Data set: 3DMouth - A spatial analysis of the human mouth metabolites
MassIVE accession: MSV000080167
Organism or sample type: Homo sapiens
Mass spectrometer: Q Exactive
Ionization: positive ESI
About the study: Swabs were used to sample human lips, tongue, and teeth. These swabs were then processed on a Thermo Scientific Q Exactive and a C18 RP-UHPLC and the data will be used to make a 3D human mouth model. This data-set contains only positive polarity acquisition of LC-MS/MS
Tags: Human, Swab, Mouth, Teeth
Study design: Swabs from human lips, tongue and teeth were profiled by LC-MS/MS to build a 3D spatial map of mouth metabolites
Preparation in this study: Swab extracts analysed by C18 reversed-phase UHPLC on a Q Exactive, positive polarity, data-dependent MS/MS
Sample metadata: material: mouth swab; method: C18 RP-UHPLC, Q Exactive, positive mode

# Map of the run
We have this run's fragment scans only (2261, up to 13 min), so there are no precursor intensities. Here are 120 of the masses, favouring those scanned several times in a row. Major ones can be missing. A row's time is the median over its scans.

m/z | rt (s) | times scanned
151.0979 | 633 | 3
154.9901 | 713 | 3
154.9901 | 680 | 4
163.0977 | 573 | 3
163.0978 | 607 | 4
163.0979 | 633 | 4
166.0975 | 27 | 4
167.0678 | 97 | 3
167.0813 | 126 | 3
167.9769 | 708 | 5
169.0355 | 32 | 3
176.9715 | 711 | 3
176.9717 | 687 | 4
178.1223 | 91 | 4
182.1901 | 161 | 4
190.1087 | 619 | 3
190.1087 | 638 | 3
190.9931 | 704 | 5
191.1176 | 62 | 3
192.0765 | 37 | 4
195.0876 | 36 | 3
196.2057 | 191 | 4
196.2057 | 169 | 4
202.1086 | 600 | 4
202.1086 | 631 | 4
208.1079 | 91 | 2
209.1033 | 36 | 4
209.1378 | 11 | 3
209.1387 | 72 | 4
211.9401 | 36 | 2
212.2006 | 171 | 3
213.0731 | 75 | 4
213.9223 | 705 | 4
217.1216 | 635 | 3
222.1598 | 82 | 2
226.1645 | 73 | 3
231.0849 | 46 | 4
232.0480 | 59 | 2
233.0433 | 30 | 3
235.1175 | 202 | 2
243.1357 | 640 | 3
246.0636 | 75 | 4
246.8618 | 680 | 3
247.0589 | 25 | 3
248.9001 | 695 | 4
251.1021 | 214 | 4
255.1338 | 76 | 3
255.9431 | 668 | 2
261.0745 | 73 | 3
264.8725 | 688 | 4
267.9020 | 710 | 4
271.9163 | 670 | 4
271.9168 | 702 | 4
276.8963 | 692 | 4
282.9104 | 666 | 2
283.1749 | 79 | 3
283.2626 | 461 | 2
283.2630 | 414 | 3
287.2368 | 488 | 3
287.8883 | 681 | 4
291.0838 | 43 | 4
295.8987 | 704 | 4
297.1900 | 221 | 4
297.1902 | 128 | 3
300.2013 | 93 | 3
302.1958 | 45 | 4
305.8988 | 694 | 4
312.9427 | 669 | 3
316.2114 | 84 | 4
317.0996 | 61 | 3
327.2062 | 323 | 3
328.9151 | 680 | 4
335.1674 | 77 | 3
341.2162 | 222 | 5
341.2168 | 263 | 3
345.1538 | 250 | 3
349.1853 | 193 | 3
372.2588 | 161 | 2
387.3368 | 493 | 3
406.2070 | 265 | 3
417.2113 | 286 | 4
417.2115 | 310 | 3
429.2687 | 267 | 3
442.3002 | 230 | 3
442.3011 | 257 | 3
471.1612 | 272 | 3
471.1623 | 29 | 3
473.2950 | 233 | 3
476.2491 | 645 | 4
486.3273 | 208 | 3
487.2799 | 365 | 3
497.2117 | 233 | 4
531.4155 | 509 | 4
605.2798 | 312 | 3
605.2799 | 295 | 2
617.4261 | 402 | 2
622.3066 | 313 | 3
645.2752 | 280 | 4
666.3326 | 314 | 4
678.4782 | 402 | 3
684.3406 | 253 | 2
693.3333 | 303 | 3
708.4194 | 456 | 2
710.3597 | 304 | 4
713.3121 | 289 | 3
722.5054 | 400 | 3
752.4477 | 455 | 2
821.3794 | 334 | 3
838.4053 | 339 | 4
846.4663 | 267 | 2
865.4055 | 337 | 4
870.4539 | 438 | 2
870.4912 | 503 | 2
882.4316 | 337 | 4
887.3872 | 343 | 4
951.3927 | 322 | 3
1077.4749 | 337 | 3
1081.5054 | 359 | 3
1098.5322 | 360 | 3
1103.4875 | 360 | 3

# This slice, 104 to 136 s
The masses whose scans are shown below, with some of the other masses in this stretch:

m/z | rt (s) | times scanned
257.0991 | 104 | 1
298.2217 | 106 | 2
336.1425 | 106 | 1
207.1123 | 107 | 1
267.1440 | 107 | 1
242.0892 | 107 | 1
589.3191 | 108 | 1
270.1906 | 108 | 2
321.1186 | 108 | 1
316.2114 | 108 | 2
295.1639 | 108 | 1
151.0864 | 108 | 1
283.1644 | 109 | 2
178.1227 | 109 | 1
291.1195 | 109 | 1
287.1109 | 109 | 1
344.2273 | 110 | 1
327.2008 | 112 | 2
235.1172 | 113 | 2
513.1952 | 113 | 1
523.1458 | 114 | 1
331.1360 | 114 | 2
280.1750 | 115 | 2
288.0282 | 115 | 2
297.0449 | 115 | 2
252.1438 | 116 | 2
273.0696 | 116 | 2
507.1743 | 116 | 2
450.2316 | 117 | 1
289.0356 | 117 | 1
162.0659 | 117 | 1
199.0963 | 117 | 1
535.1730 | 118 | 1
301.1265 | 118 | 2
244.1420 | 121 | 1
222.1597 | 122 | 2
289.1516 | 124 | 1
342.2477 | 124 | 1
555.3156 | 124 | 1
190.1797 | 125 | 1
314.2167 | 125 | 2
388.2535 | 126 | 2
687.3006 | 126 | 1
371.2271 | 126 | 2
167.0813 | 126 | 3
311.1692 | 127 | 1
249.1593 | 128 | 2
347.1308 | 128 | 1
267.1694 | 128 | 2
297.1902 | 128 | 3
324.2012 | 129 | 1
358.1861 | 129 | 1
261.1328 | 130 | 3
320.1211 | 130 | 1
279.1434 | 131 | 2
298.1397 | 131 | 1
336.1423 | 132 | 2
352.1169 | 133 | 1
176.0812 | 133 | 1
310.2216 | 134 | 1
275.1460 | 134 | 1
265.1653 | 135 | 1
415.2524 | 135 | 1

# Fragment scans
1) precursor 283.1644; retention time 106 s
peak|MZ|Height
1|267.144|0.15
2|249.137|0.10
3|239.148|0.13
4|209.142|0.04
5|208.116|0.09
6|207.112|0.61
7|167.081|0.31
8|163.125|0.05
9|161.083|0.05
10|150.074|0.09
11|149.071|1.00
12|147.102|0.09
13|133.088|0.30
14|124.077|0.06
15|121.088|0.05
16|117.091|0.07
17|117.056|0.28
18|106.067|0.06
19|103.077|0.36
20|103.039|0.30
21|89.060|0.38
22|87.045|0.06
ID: Ion formula probably C14H23N2O4+.
Assigned peaks:
- 103.039 = C4H7O3+
- 117.091 = C6H13O2+
- 147.102 = C7H15O3+
- 149.071 = C8H9N2O+
- 167.081 = C8H11N2O2+
- 207.112 = C11H15N2O2+

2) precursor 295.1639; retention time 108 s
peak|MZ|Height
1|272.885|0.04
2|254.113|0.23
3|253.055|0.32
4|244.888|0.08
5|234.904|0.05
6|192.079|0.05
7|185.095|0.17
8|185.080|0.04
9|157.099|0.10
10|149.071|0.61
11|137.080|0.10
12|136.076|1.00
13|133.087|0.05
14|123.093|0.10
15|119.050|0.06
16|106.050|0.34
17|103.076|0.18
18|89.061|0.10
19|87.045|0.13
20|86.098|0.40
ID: Ion formula probably C15H23N2O4+.
Assigned peaks:
- 103.076 = C5H11O2+
- 106.050 = C3H8NO3+
- 119.050 = C8H7O+
- 123.093 = C7H11N2+
- 136.076 = C8H10NO+
- 149.071 = C8H9N2O+

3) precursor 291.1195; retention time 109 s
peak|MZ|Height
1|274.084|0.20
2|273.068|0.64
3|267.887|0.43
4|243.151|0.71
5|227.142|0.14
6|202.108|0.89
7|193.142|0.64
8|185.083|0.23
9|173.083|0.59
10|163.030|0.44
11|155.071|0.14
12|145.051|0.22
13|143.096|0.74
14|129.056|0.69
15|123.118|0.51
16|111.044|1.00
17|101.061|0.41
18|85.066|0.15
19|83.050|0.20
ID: By mass alone: 111.044 C6H7O2+, 83.050 C5H7O+.

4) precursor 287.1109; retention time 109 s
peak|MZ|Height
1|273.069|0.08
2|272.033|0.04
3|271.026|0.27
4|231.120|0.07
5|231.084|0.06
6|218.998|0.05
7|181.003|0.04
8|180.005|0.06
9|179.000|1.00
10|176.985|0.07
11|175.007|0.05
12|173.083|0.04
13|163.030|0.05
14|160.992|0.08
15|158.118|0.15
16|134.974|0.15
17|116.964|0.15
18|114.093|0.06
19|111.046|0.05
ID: Ion formula probably C12H16N4NaO3+. This ion alone may not settle the call. Much of the strong signal is not assigned to this ion.

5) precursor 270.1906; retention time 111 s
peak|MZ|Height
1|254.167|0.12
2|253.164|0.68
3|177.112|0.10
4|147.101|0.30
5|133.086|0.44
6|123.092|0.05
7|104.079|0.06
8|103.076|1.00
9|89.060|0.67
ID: C11H24O6, seen as [M+NH4]+; assigned to 2,5,8,11,14-Pentaoxahexadecan-16-ol, COCCOCCOCCOCCOCCO.
Assigned peaks:
- 89.060 = C4H9O2+
- 103.076 = C5H11O2+ from *CCOCCOC
- 147.101 = C7H15O3+ from *CCOCCOCCOC
- 177.112 = C8H17O4+
- 253.164 = C11H25O6+
Candidates for C11H24O6 [M+NH4]+, with the chance of each:
- 2,5,8,11,14-Pentaoxahexadecan-16-ol, COCCOCCOCCOCCOCCO, p=95%
- none of these, p=5%

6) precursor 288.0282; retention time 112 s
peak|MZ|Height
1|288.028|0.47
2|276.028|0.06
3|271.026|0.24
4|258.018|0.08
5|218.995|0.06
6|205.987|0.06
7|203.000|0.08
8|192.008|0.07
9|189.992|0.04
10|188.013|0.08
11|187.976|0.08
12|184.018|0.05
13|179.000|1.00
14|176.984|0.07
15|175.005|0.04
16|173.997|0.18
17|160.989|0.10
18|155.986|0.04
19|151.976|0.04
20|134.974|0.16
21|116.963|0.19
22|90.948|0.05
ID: Probably not a sample metabolite as such: iron adduct ion, FeC10H16O6+.

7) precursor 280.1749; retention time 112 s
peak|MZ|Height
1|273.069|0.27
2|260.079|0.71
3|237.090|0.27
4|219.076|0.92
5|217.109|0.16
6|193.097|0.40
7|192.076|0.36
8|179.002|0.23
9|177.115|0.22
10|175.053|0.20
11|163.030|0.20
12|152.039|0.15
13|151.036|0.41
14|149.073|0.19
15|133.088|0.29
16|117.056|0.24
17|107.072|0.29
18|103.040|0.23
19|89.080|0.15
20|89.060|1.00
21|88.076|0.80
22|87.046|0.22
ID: Ion formula probably C12H26NO6+. This scan alone may not settle the call.

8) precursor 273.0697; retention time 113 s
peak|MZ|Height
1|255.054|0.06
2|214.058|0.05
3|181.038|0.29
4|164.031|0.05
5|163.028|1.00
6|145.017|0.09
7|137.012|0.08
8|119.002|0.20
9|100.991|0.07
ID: Probably not a sample metabolite as such: calcium adduct ion, CaC8H17N4O2S+.

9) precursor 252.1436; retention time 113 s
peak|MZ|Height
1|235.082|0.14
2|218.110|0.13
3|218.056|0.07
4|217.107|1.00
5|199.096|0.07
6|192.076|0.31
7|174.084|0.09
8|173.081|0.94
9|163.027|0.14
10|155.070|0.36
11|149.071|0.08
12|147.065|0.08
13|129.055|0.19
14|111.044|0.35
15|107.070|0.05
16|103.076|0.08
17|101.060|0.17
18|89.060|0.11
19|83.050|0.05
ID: Tentatively 6-[2-(2-hydroxyethoxy)ethoxy]-6-oxohexanoic acid, O=C(O)CCCCC(=O)OCCOCCO or a related isomer (C10H18O6, [M+NH4]+).
Assigned peaks:
- 83.050 = C5H7O+
- 89.060 = C4H9O2+
- 101.060 = C5H9O2+
- 103.076 = C5H11O2+
- 107.070 = C4H11O3+
- 111.044 = C6H7O2+
- 129.055 = C6H9O3+
- 147.065 = C6H11O4+
- 173.081 = C8H13O4+
- 199.096 = C10H15O4+
- 217.107 = C10H17O5+
Candidates for C10H18O6 [M+NH4]+, with the chance of each:
- 6-[2-(2-hydroxyethoxy)ethoxy]-6-oxohexanoic acid, O=C(O)CCCCC(=O)OCCOCCO, p=41%
- bis(2-hydroxyethyl) hexanedioate, O=C(CCCCC(=O)OCCO)OCCO, p=22%
- bis(2-hydroxyethyl) 3-methylpentanedioate, CC(CC(=O)OCCO)CC(=O)OCCO, p=4%
- none of these, p=33%

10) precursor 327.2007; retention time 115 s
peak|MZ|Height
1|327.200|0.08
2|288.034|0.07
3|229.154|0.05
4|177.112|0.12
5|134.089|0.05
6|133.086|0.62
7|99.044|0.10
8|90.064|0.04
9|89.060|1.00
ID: Likely heptaethylene glycol, OCCOCCOCCOCCOCCOCCOCCO (C14H30O8, [M+H]+). Likely class: Organooxygen compounds.
Assigned peaks:
- 89.060 = C4H9O2+ from *CCOCCO
- 99.044 = C5H7O2+
- 177.112 = C8H17O4+ from *CCOCCOCCOCCO
- 327.200 = C14H31O8+ (precursor)
Candidates for C14H30O8 [M+H]+, with the chance of each:
- heptaethylene glycol, OCCOCCOCCOCCOCCOCCOCCO, p=71%
- none of these, p=29%

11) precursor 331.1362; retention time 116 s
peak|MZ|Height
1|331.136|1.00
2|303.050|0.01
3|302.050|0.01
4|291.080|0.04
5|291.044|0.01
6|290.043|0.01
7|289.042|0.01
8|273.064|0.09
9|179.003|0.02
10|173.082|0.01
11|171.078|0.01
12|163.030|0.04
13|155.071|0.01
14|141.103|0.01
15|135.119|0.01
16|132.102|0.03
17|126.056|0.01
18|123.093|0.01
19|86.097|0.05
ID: By mass alone: 86.097 C5H12N+. Often a marker: 86.097 (leucine or isoleucine immonium); isomers are possible.

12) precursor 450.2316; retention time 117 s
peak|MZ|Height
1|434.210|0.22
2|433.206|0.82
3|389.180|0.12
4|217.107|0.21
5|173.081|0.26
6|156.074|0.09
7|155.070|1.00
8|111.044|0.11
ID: Likely 1,4,7,14,17,20-hexaoxacyclohexacosane-8,13,21,26-tetrone, O=C1CCCCC(=O)OCCOCCOC(=O)CCCCC(=O)OCCOCCO1 (C20H32O10, [M+NH4]+).
Assigned peaks:
- 111.044 = C6H7O2+
- 173.081 = C8H13O4+
- 217.107 = C10H17O5+
- 389.180 = C18H29O9+
- 433.206 = C20H33O10+
Candidates for C20H32O10 [M+NH4]+, with the chance of each:
- 1,4,7,14,17,20-hexaoxacyclohexacosane-8,13,21,26-tetrone, O=C1CCCCC(=O)OCCOCCOC(=O)CCCCC(=O)OCCOCCO1, p=73%
- none of these, p=27%

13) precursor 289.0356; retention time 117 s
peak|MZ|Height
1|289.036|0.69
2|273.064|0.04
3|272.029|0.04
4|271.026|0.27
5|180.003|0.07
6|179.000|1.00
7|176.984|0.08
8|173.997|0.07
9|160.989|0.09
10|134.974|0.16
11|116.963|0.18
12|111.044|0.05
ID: Likely metal adduct ion.

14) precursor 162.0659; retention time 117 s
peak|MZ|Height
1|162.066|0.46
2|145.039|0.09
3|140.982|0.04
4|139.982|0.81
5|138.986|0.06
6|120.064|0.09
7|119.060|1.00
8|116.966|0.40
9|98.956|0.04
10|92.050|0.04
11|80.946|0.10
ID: C8H8N3O+; most likely C8H7N3O as [M+H]+. No structure assigned.

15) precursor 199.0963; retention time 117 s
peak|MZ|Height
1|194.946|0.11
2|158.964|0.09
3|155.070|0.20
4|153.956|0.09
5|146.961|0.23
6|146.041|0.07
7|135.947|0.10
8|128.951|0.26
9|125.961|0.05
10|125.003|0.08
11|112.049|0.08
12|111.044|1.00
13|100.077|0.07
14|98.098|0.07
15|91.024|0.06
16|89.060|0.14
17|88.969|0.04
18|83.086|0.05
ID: Appears at about the same time as scan 9, and together they fit one molecule, C10H18O6, as [M+NH4]+ there and [M+H-2H2O]+ here. So this ion is probably C10H15O4+.
Assigned peaks:
- 83.086 = C6H11+
- 89.060 = C4H9O2+
- 111.044 = C6H7O2+

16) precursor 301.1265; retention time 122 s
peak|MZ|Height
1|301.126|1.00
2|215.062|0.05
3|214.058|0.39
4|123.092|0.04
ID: C13H18N4NaO3+; most likely C13H18N4O3 as [M+Na]+. No structure assigned. This ion alone may not settle the call.
Assigned peaks:
- 123.092 = C7H11N2+
- 214.058 = C9H9N3NaO2+
- 301.126 = C13H18N4NaO3+ (precursor)

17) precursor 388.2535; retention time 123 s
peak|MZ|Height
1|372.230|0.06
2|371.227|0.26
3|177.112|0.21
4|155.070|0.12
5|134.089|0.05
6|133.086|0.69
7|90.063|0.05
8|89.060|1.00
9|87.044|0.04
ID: Likely Octaethylene glycol, OCCOCCOCCOCCOCCOCCOCCOCCO (C16H34O9, [M+NH4]+). Likely class: Organooxygen compounds.
Assigned peaks:
- 87.044 = C4H7O2+
- 89.060 = C4H9O2+ from *CCOCCO
- 177.112 = C8H17O4+ from *CCOCCOCCOCCO
- 371.227 = C16H35O9+
Candidates for C16H34O9 [M+NH4]+, with the chance of each:
- Octaethylene glycol, OCCOCCOCCOCCOCCOCCOCCOCCO, p=89%
- none of these, p=11%

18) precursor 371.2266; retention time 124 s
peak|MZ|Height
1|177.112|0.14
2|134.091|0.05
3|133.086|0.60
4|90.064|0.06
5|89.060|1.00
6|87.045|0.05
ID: Appears at about the same time as scan 17, and together they fit one molecule, C16H34O9, as [M+NH4]+ there and [M+H]+ here. C16H34O9, seen as [M+H]+; assigned to Octaethylene glycol, OCCOCCOCCOCCOCCOCCOCCOCCO. Likely class: Organooxygen compounds.
Assigned peaks:
- 89.060 = C4H9O2+ from *CCOCCO
- 177.112 = C8H17O4+ from *CCOCCOCCOCCO
Candidates for C16H34O9 [M+H]+, with the chance of each:
- Octaethylene glycol, OCCOCCOCCOCCOCCOCCOCCOCCO, p=92%
- none of these, p=8%

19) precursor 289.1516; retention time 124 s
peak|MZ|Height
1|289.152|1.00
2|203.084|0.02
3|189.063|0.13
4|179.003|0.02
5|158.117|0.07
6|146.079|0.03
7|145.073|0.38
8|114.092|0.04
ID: Ion formula probably C14H22N2NaO3+.
Assigned peaks:
- 114.092 = C6H12NO+
- 145.073 = C7H10N2Na+
- 158.117 = C8H16NO2+
- 189.063 = C8H10N2NaO2+
- 289.152 = C14H22N2NaO3+ (precursor)

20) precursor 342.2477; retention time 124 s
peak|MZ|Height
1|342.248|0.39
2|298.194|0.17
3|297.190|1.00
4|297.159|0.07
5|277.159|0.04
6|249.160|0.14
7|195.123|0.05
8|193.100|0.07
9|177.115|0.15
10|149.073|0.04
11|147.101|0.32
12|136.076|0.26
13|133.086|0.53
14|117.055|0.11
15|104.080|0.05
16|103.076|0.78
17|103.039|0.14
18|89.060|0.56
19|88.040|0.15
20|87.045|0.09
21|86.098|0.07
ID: Ion formula probably C15H36NO7+. This scan alone may not settle the call.
Assigned peaks:
- 87.045 = C4H7O2+
- 89.060 = C4H9O2+
- 103.039 = C4H7O3+
- 103.076 = C5H11O2+
- 117.055 = C5H9O3+
- 147.101 = C7H15O3+
- 177.115 = C11H15NO+•
- 195.123 = C8H19O5+
- 297.190 = C13H29O7+
- 342.248 = C15H36NO7+ (precursor)

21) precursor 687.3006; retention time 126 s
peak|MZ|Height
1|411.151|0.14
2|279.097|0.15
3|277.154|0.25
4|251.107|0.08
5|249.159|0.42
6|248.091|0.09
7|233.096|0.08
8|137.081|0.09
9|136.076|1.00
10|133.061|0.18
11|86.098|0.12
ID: C32H43N6O11+; most likely C32H42N6O11 as [M+H]+. No structure assigned. This scan alone may not settle the call.
Assigned peaks:
- 133.061 = C4H9N2O3+
- 136.076 = C8H10NO+
- 233.096 = C17H13O+
- 249.159 = C14H21N2O2+
- 251.107 = C17H15O2+
- 277.154 = C15H21N2O3+
- 411.151 = C17H23N4O8+

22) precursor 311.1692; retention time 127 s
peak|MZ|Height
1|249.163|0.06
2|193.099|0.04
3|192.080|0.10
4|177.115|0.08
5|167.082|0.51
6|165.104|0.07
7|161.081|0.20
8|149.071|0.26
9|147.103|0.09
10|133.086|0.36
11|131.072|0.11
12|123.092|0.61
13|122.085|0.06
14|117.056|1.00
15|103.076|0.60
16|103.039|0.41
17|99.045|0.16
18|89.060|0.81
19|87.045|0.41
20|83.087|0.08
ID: Ion formula probably C13H27O8+.
Assigned peaks:
- 87.045 = C4H7O2+
- 89.060 = C4H9O2+
- 99.045 = C5H7O2+
- 103.039 = C4H7O3+
- 103.076 = C5H11O2+
- 161.081 = C7H13O4+

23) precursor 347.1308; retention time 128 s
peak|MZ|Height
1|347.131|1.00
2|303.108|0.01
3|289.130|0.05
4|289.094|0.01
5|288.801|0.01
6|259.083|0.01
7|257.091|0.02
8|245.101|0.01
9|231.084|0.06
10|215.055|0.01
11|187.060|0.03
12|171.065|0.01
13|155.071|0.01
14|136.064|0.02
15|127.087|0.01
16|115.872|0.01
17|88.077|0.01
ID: Ion formula probably C13H24NaO9+.

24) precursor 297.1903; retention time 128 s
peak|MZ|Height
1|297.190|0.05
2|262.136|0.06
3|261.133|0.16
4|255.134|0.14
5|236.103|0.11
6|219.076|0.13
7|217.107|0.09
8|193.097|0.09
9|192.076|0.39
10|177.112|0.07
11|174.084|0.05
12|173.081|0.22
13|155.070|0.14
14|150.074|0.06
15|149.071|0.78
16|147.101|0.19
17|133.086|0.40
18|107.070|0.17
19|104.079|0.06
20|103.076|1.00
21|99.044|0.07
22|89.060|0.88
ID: Tentatively hexaethylene glycol monomethyl ether, COCCOCCOCCOCCOCCOCCO or a related isomer (C13H28O7, [M+H]+). Likely class: Organooxygen compounds.
Assigned peaks:
- 89.060 = C4H9O2+
- 99.044 = C5H7O2+
- 103.076 = C5H11O2+
- 107.070 = C4H11O3+
- 147.101 = C7H15O3+
- 177.112 = C8H17O4+
- 217.107 = C10H17O5+
- 297.190 = C13H29O7+ (precursor)
Candidates for C13H28O7 [M+H]+, with the chance of each:
- hexaethylene glycol monomethyl ether, COCCOCCOCCOCCOCCOCCO, p=43%
- none of these, p=57%

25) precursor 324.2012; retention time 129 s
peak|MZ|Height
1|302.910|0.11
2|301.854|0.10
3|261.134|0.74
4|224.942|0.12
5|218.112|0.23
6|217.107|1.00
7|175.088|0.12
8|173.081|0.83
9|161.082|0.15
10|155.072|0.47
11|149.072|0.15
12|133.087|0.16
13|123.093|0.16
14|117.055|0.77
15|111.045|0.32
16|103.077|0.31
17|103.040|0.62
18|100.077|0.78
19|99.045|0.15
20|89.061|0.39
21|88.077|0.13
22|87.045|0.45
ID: The ion is C14H30NO7+. This scan alone may not settle the call.

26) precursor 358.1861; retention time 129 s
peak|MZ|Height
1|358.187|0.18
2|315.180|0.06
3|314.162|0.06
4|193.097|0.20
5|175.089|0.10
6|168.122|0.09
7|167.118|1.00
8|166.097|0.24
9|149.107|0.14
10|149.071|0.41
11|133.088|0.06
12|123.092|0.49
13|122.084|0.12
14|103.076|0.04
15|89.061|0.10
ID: C18H24N5O3+; most likely C18H23N5O3 as [M+H]+. No structure assigned.
Assigned peaks:
- 103.076 = C5H11O2+
- 122.084 = C7H10N2+•
- 123.092 = C7H11N2+
- 149.071 = C8H9N2O+
- 149.107 = C9H13N2+
- 166.097 = C8H12N3O+
- 167.118 = C9H15N2O+
- 193.097 = C10H13N2O2+
- 314.162 = C16H20N5O2+
- 315.180 = C17H23N4O2+
- 358.187 = C18H24N5O3+ (precursor)

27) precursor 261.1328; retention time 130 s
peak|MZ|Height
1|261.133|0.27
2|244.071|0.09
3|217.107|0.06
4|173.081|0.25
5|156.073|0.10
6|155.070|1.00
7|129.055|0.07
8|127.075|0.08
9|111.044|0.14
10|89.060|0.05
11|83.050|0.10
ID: Ion formula probably C12H21O6+.
Assigned peaks:
- 83.050 = C5H7O+
- 89.060 = C4H9O2+
- 111.044 = C6H7O2+
- 127.075 = C7H11O2+
- 129.055 = C6H9O3+
- 173.081 = C8H13O4+
- 217.107 = C10H17O5+
- 261.133 = C12H21O6+ (precursor)
Candidates for C12H20O6 [M+H]+, with the chance of each:
- 1,4,7,10-tetraoxacyclohexadecane-11,16-dione, O=C1CCCCC(=O)OCCOCCOCCO1, p=48%
- none of these, p=52%

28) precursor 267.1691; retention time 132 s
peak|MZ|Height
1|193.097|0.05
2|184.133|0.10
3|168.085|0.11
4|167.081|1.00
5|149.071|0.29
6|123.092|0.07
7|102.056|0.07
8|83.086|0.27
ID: Ion formula probably C14H23N2O3+.
Assigned peaks:
- 83.086 = C6H11+
- 123.092 = C7H11N2+
- 149.071 = C8H9N2O+
- 167.081 = C8H11N2O2+
- 184.133 = C10H18NO2+
- 193.097 = C10H13N2O2+

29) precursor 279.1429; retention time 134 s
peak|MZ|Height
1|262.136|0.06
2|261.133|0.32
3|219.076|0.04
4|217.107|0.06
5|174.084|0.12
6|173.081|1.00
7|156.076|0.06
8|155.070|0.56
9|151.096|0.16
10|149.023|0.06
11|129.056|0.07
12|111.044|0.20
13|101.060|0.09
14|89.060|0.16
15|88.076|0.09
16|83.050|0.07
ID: Tentatively O=C(CCCCC(=O)OCCOCCO)OCCO or a related isomer (C12H22O7, [M+H]+). Likely class: Fatty Acyls.
Assigned peaks:
- 83.050 = C5H7O+
- 89.060 = C4H9O2+
- 101.060 = C5H9O2+
- 111.044 = C6H7O2+
- 149.023 = C8H5O3+
- 151.096 = C6H15O4+
- 173.081 = C8H13O4+
- 217.107 = C10H17O5+
- 261.133 = C12H21O6+
Candidates for C12H22O7 [M+H]+, with the chance of each:
- O=C(CCCCC(=O)OCCOCCO)OCCO, p=27%
- 6-[2-[2-(2-hydroxyethoxy)ethoxy]ethoxy]-6-oxohexanoic acid, O=C(O)CCCCC(=O)OCCOCCOCCO, p=3%
- none of these, p=70%

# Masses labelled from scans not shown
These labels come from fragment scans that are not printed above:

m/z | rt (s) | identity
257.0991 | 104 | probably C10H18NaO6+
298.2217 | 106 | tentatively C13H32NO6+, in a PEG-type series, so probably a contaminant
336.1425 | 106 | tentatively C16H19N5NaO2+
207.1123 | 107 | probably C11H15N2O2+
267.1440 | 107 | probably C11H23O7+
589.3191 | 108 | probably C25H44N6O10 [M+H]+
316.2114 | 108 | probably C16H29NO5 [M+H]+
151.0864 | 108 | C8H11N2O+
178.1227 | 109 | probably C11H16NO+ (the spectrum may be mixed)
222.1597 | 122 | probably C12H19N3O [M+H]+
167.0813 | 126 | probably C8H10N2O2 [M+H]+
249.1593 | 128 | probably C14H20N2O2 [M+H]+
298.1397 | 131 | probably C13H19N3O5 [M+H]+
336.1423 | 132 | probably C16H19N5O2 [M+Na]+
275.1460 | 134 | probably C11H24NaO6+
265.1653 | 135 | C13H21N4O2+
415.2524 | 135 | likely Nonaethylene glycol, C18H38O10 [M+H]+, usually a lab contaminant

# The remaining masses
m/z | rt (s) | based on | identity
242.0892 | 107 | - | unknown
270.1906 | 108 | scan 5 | 2,5,8,11,14-Pentaoxahexadecan-16-ol, C11H24O6 [M+NH4]+, usually a lab contaminant
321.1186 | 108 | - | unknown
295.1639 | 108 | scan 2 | tentatively C15H23N2O4+
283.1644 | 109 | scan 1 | tentatively C14H23N2O4+
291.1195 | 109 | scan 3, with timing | probably [M+K]+ of the molecule that gives 270.1906 (2,5,8,11,14-Pentaoxahexadecan-16-ol), usually a lab contaminant
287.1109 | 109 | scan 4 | tentatively C12H16N4NaO3+ (the spectrum may be mixed)
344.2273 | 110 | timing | probably [M+NH4]+ of the molecule that gives 327.2008 (likely heptaethylene glycol), usually a lab contaminant
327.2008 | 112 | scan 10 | likely heptaethylene glycol, C14H30O8 [M+H]+, usually a lab contaminant
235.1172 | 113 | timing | probably [M+H]+ of the molecule that gives 252.1438 (C10H18O6), usually a lab contaminant
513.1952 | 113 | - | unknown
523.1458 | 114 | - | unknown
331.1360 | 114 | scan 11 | unknown
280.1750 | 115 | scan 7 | tentatively C12H26NO6+
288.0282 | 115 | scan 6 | probably an iron adduct ion
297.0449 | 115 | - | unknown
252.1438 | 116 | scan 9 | tentatively 6-[2-(2-hydroxyethoxy)ethoxy]-6-oxohexanoic acid or an isomer, C10H18O6 [M+NH4]+, usually a lab contaminant
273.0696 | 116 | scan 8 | probably a calcium adduct ion
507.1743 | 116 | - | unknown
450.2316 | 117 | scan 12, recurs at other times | likely 1,4,7,14,17,20-hexaoxacyclohexacosane-8,13,21,26-tetrone, C20H32O10 [M+NH4]+, usually a lab contaminant (perhaps background, or a peak's tail)
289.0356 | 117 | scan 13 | probably a metal adduct ion
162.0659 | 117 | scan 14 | probably C8H7N3O [M+H]+
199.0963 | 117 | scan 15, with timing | probably [M+H-2H2O]+ of the molecule that gives 252.1438 (C10H18O6), usually a lab contaminant
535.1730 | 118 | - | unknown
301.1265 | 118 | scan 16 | probably C13H18N4O3 [M+Na]+
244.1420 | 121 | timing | probably [M+Na]+ of the molecule that gives 222.1597 (C12H19N3O)
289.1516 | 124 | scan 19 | tentatively C14H22N2NaO3+
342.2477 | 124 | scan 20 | tentatively C15H36NO7+, in a PEG-type series, so probably a contaminant
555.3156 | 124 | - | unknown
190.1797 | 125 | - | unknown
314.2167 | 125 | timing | probably [M+NH4]+ of the molecule that gives 297.1902 (tentatively hexaethylene glycol monomethyl ether or an isomer), usually a lab contaminant
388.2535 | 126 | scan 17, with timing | probably [M+NH4]+ of the molecule that gives 371.2271 (Octaethylene glycol), usually a lab contaminant
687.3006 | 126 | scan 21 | probably C32H42N6O11 [M+H]+
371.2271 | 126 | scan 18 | Octaethylene glycol, C16H34O9 [M+H]+, usually a lab contaminant
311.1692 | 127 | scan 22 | tentatively C13H27O8+
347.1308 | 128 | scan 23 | tentatively C13H24NaO9+
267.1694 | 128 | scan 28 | tentatively C14H23N2O3+
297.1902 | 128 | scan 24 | tentatively hexaethylene glycol monomethyl ether or an isomer, C13H28O7 [M+H]+, usually a lab contaminant
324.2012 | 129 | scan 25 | probably C14H30NO7+
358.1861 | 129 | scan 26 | probably C18H23N5O3 [M+H]+
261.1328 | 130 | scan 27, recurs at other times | tentatively C12H21O6+ (perhaps background, or a peak's tail)
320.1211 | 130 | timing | probably [M+Na]+ of the molecule that gives 298.1397 (C13H19N3O5)
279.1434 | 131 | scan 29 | tentatively O=C(CCCCC(=O)OCCOCCO)OCCO or an isomer, C12H22O7 [M+H]+, usually a lab contaminant
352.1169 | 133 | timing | probably [M+K]+ of the molecule that gives 336.1423 (C16H19N5O2)
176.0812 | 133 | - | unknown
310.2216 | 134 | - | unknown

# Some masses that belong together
- At 108 s, 2 masses probably come from one molecule, 2,5,8,11,14-Pentaoxahexadecan-16-ol (C11H24O6), usually a lab contaminant: 270.1906 [M+NH4]+ and 291.1195 [M+K]+.
- At 112 s, 2 masses probably come from one molecule, likely heptaethylene glycol (C14H30O8), usually a lab contaminant: 327.2008 [M+H]+ and 344.2273 [M+NH4]+.
- At 116 s, 3 masses probably come from one molecule, tentatively 6-[2-(2-hydroxyethoxy)ethoxy]-6-oxohexanoic acid or an isomer (C10H18O6), usually a lab contaminant: 252.1438 [M+NH4]+, 235.1172 [M+H]+ and 199.0963 [M+H-2H2O]+.
- At 122 s, 2 masses probably come from one molecule, C12H19N3O: 222.1597 [M+H]+ and 244.1420 [M+Na]+.
- At 126 s, 2 masses probably come from one molecule, Octaethylene glycol (C16H34O9), usually a lab contaminant: 371.2271 [M+H]+ and 388.2535 [M+NH4]+.
- At 128 s, 2 masses probably come from one molecule, tentatively hexaethylene glycol monomethyl ether or an isomer (C13H28O7), usually a lab contaminant: 297.1902 [M+H]+ and 314.2167 [M+NH4]+.
- At 131 s, 2 masses probably come from one molecule, C13H19N3O5: 298.1397 [M+H]+ and 320.1211 [M+Na]+.
- At 132 s, 2 masses probably come from one molecule, C16H19N5O2: 336.1423 [M+Na]+ and 352.1169 [M+K]+.